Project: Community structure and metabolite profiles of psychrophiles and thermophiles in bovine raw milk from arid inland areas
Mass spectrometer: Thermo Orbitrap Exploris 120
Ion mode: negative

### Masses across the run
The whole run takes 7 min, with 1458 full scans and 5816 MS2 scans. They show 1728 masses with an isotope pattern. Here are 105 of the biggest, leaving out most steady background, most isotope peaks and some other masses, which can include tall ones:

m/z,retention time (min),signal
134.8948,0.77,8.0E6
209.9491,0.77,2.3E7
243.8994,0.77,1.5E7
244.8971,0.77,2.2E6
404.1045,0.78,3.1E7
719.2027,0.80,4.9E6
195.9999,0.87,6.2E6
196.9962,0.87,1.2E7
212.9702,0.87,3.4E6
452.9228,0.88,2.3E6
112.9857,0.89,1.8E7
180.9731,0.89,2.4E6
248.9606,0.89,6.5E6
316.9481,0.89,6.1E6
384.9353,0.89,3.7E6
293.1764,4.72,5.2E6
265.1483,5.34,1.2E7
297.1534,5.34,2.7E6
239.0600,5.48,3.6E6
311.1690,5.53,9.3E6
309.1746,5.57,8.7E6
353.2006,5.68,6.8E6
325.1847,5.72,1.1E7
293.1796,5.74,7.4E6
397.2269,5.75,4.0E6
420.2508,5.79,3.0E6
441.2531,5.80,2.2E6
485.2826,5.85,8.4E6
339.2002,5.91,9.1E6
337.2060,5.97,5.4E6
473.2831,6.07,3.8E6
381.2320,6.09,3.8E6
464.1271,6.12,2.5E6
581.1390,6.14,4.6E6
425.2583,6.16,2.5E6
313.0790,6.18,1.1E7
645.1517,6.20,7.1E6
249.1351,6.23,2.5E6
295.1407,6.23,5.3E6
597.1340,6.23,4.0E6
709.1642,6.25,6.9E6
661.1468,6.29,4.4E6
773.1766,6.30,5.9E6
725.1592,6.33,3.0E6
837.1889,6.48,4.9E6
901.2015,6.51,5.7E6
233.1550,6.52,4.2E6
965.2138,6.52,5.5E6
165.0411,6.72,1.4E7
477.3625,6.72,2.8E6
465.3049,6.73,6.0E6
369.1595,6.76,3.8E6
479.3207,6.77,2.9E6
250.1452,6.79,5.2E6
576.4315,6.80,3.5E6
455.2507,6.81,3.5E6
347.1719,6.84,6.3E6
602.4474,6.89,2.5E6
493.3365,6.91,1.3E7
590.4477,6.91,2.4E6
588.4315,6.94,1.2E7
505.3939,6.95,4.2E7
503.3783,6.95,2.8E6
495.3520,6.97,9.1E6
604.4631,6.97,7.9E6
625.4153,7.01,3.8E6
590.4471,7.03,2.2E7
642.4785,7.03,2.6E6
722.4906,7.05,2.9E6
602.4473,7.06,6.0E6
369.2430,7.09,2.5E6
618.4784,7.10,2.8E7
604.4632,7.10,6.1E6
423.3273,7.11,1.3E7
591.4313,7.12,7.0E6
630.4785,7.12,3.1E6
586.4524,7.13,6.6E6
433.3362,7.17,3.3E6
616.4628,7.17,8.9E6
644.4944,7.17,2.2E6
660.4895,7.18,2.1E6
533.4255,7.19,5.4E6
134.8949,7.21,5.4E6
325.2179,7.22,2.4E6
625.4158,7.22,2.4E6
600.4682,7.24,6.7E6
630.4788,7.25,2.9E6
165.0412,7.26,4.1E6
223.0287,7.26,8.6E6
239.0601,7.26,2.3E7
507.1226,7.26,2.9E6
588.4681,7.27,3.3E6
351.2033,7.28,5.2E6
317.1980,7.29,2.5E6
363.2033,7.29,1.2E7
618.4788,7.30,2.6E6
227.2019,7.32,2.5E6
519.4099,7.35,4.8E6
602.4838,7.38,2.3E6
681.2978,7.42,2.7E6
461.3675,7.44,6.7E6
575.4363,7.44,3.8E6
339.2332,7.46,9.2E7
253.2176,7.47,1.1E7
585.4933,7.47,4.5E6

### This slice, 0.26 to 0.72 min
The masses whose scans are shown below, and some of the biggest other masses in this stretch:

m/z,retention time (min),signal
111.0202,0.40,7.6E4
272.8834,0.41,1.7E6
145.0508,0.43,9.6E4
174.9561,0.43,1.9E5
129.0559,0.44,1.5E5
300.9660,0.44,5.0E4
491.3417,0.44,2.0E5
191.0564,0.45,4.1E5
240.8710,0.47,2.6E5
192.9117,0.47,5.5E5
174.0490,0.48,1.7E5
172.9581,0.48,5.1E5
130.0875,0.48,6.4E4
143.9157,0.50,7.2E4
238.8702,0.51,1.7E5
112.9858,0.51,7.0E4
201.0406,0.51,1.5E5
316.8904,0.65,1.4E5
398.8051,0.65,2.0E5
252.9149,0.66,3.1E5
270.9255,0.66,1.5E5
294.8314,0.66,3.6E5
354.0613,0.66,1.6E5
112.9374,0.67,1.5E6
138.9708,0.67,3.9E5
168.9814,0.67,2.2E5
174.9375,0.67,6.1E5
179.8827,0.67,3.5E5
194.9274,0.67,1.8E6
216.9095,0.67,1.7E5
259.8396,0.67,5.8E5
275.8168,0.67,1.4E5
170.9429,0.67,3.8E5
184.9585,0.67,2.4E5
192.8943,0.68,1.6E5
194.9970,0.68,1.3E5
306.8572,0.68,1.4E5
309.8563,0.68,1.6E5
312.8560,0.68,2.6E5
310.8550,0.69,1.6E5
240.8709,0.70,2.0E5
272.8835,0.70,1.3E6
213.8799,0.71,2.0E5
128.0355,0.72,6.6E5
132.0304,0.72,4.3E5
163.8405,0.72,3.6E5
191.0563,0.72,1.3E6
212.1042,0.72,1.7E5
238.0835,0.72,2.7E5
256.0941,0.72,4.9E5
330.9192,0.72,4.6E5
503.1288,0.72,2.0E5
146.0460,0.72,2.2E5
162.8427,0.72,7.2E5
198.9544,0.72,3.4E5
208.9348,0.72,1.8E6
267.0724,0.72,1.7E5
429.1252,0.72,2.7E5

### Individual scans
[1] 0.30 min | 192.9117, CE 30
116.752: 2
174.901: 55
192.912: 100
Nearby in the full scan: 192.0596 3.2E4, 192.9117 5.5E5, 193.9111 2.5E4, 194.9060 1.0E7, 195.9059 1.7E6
Reads as inorganic or metal-containing ion. A better scan would help confirm this.

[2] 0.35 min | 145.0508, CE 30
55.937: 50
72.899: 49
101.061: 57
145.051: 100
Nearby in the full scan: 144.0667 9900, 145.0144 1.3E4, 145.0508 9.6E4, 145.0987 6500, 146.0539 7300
Composition C6H9O4-; not identified further.

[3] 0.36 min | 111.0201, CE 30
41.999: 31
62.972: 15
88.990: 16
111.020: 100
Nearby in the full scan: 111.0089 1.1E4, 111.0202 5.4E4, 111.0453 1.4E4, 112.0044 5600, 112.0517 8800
C4H3N2O2-; most likely C4H4N2O2 as [M-H]-. No structure assigned.
Candidates for C4H4N2O2 [M-H]-, with the chance of each: Uracil, O=c1cc[nH]c(=O)[nH]1: 0.41 | 4-methylidenepyrazolidine-3,5-dione, C=C1C(=O)NNC1=O: 0.05 | something else: 0.54
Peak assignments: 41.999 CNO- (C3H3NO lost) | 111.020 precursor

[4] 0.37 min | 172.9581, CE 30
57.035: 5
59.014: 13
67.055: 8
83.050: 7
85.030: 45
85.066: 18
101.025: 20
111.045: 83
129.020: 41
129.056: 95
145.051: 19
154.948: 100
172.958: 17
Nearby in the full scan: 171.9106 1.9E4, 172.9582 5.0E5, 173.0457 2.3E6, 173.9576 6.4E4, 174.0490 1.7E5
Precursor loses H2O to 154.948. The spectrum may be mixed.

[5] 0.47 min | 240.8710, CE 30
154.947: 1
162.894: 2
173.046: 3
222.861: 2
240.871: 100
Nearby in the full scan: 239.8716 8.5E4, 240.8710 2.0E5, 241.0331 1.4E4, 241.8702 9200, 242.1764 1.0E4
Reads as inorganic or metal-containing ion.

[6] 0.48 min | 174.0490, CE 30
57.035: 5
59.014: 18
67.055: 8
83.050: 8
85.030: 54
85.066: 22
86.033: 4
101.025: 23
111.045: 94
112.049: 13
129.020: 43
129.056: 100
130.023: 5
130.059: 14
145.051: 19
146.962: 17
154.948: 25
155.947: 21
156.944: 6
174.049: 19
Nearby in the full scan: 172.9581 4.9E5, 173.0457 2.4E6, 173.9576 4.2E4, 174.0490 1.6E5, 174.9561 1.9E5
C7H9O5-; most likely C7H10O5 as [M-H]-. No structure assigned. What was isolated is the M+1 isotope of that ion.

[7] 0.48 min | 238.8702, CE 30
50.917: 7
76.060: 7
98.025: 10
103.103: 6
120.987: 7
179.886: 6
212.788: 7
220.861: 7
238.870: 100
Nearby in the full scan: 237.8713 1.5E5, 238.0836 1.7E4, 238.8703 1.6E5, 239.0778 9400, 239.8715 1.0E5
Reads as inorganic or metal-containing ion.

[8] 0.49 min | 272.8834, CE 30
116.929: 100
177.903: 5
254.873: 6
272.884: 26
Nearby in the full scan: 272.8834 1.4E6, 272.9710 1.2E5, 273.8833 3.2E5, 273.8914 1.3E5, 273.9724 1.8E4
Reads as inorganic or metal-containing ion.

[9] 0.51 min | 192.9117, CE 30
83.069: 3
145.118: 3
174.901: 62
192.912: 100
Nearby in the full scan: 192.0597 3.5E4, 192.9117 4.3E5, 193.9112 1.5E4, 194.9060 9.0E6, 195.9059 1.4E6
Reads as inorganic or metal-containing ion. A better scan would help confirm this.

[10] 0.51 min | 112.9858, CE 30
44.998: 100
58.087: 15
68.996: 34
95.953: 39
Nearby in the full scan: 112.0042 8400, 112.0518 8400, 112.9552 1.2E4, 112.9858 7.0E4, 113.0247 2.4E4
Composition C2F3O2-; not identified further. Much of the strong signal is not assigned to this ion.

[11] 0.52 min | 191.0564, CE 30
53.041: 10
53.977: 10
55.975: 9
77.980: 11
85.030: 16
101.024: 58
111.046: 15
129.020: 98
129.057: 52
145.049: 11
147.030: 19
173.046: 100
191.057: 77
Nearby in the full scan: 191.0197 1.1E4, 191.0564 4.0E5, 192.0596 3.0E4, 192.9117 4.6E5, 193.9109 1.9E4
Composition C7H11O6-; not identified further.
Peak assignments: 85.030 C4H5O2- (C3H6O4 lost) | 101.024 C4H5O3- (C3H6O3 lost) | 111.046 C6H7O2- (CH4O4 lost) | 129.020 C5H5O4- (C2H6O2 lost) | 129.057 C6H9O3- (CH2O3 lost) | 147.030 C5H7O5- (C2H4O lost) | 173.046 C7H9O5- (H2O lost) | 191.057 precursor

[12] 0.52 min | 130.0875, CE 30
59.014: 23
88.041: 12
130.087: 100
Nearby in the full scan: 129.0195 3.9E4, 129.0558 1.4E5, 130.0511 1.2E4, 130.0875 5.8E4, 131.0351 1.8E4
C6H12NO2-; most likely C6H13NO2 as [M-H]-. No structure assigned. A better scan would help confirm this.
Candidates for C6H13NO2 [M-H]-, with the chance of each: beta-Homovaline, CC(C)C(N)CC(=O)O: 0.14 | 3-Aminocaproic acid, CCCC(N)CC(=O)O: 0.03 | something else: 0.83
Peak assignments: 59.014 C2H3O2- (C4H9N lost) | 88.041 C3H6NO2- (C3H6 lost) | 130.087 precursor

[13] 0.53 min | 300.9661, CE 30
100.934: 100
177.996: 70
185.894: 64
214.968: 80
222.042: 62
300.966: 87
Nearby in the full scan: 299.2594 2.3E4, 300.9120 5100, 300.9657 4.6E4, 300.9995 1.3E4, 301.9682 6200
Reads as inorganic or metal-containing ion.

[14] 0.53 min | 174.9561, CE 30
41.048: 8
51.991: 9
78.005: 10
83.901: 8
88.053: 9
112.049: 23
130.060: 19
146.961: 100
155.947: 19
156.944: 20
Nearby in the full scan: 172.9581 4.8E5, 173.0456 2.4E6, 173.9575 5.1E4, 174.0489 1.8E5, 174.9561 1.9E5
Reads as inorganic or metal-containing ion.

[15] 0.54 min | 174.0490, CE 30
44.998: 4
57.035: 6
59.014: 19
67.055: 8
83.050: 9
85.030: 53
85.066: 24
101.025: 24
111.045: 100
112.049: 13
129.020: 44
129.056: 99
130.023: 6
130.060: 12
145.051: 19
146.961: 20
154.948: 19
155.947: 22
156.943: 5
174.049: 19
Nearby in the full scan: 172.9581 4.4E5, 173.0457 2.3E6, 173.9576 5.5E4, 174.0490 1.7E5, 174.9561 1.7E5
C7H9O5-; most likely C7H10O5 as [M-H]-. No structure assigned. What was isolated is the M+1 isotope of that ion.

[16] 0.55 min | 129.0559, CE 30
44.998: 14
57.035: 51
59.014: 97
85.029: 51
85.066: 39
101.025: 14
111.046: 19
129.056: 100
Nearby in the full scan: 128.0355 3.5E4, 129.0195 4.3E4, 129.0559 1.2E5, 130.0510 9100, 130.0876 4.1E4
Composition C6H9O3-; not identified further.
Peak assignments: 44.998 CHO2- (C5H8O lost) | 57.035 C3H5O- (C3H4O2 lost) | 59.014 C2H3O2- (C4H6O lost) | 85.029 C4H5O2- (C2H4O lost) | 85.066 C5H9O- (CO2 lost) | 101.025 C4H5O3- (C2H4 lost) | 111.046 C6H7O2- (H2O lost) | 129.056 precursor

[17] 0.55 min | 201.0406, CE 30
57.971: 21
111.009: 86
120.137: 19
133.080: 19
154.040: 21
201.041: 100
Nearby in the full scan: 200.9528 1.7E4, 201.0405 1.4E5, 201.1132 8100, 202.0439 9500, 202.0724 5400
Tentative composition C8H9O6-.
Candidates for C8H10O6 [M-H]-, with the chance of each: 6,9-dihydroxy-2,3,6,9-tetrahydro-1,4-dioxecine-5,10-dione, O=C1OCCOC(=O)C(O)C=CC1O: 0.14 | Ethyl aconitate, CCOC(=O)C=C(CC(=O)O)C(=O)O: 0.04 | 2-[2-(2-ethoxy-2-oxoethyl)-3-oxooxiran-2-yl]acetic acid, CCOC(=O)CC1(CC(=O)O)OC1=O: 0.04 | something else: 0.78
Peak assignments: 111.009 C5H3O3- (C3H6O3 lost) | 201.041 precursor

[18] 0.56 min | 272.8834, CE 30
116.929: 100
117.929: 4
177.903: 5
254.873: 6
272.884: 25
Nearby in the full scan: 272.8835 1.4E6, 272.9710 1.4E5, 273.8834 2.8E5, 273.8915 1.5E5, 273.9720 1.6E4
Reads as inorganic or metal-containing ion.

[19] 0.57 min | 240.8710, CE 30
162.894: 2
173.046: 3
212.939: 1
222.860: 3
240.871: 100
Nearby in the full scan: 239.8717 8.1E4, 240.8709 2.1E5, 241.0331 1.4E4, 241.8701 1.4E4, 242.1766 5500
Reads as inorganic or metal-containing ion.

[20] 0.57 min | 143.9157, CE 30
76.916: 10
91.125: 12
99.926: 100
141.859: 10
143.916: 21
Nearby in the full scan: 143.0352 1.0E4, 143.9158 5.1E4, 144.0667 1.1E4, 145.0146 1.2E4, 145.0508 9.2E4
Reads as inorganic or metal-containing ion.

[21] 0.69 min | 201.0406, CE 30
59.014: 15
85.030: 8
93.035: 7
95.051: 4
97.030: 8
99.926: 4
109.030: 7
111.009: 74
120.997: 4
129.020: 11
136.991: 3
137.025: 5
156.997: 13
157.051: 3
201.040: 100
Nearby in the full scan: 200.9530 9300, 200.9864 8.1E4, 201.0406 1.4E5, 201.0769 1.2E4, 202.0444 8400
Composition C8H9O6-; not identified further.
Peak assignments: 59.014 C2H3O2- (C6H6O4 lost) | 85.030 C4H5O2- (C4H4O4 lost) | 93.035 C6H5O- (C2H4O5 lost) | 95.051 C6H7O- (C2H2O5 lost) | 97.030 C5H5O2- (C3H4O4 lost) | 109.030 C6H5O2- (C2H4O4 lost) | 111.009 C5H3O3- (C3H6O3 lost) | 129.020 C5H5O4- (C3H4O2 lost) | 137.025 C7H5O3- (CH2O2 + H2O lost) | 157.051 C7H9O4- (CO2 lost) | 201.040 precursor

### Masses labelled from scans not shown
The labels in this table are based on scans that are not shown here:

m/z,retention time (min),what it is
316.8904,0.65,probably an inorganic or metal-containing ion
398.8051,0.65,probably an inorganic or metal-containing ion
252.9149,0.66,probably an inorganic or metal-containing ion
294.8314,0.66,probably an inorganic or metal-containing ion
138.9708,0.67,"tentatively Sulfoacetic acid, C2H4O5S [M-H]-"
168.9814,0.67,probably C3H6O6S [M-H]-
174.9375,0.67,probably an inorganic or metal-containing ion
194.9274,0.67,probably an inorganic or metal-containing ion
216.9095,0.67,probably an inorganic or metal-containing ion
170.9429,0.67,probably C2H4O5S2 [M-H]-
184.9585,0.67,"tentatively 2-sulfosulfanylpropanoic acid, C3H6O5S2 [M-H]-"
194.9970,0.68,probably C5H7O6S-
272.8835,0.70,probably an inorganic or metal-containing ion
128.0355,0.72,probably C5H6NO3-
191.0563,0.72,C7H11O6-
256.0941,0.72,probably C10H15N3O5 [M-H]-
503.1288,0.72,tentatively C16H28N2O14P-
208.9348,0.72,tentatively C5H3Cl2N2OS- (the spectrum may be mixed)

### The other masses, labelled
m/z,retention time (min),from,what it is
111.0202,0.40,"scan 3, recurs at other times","probably C4H4N2O2 [M-H]- (perhaps background, or a peak's tail)"
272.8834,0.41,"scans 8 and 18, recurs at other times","probably an inorganic or metal-containing ion (perhaps background, or a peak's tail)"
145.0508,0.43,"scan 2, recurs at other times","probably C6H9O4- (perhaps background, or a peak's tail)"
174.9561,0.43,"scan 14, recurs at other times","probably an inorganic or metal-containing ion (perhaps background, or a peak's tail)"
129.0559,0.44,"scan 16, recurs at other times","C6H9O3- (perhaps background, or a peak's tail)"
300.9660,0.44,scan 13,probably an inorganic or metal-containing ion
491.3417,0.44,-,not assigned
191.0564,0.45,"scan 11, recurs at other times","C7H11O6- (perhaps background, or a peak's tail)"
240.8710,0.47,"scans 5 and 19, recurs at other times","probably an inorganic or metal-containing ion (perhaps background, or a peak's tail)"
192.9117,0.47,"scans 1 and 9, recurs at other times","probably an inorganic or metal-containing ion (perhaps background, or a peak's tail)"
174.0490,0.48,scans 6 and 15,perhaps an isotope peak of C7H9O5-
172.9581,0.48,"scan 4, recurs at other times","not assigned (perhaps background, or a peak's tail)"
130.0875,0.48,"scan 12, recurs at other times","probably C6H13NO2 [M-H]- (perhaps background, or a peak's tail)"
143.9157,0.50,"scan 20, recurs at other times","probably an inorganic or metal-containing ion (perhaps background, or a peak's tail)"
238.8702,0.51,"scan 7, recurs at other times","probably an inorganic or metal-containing ion (perhaps background, or a peak's tail)"
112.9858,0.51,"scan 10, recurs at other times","probably C2F3O2- (the spectrum may be mixed) (perhaps background, or a peak's tail)"
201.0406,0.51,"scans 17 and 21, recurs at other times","tentatively C8H9O6- (perhaps background, or a peak's tail)"
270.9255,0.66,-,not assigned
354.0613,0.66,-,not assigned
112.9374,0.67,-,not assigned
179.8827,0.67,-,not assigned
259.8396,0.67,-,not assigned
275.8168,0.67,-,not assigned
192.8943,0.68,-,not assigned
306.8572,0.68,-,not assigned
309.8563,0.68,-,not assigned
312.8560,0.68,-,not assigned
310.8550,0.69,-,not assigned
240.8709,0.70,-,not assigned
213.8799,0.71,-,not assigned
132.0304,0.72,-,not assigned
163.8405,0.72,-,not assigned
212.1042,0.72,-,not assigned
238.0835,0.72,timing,probably [M-H-H2O]- of the molecule that gives 256.0941 (C10H15N3O5)
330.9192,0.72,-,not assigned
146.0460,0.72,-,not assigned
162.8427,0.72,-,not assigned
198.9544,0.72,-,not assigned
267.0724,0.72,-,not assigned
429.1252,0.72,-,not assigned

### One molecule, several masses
- At 0.72 min, 2 masses probably come from one molecule, C10H15N3O5: 256.0941 [M-H]- and 238.0835 [M-H-H2O]-.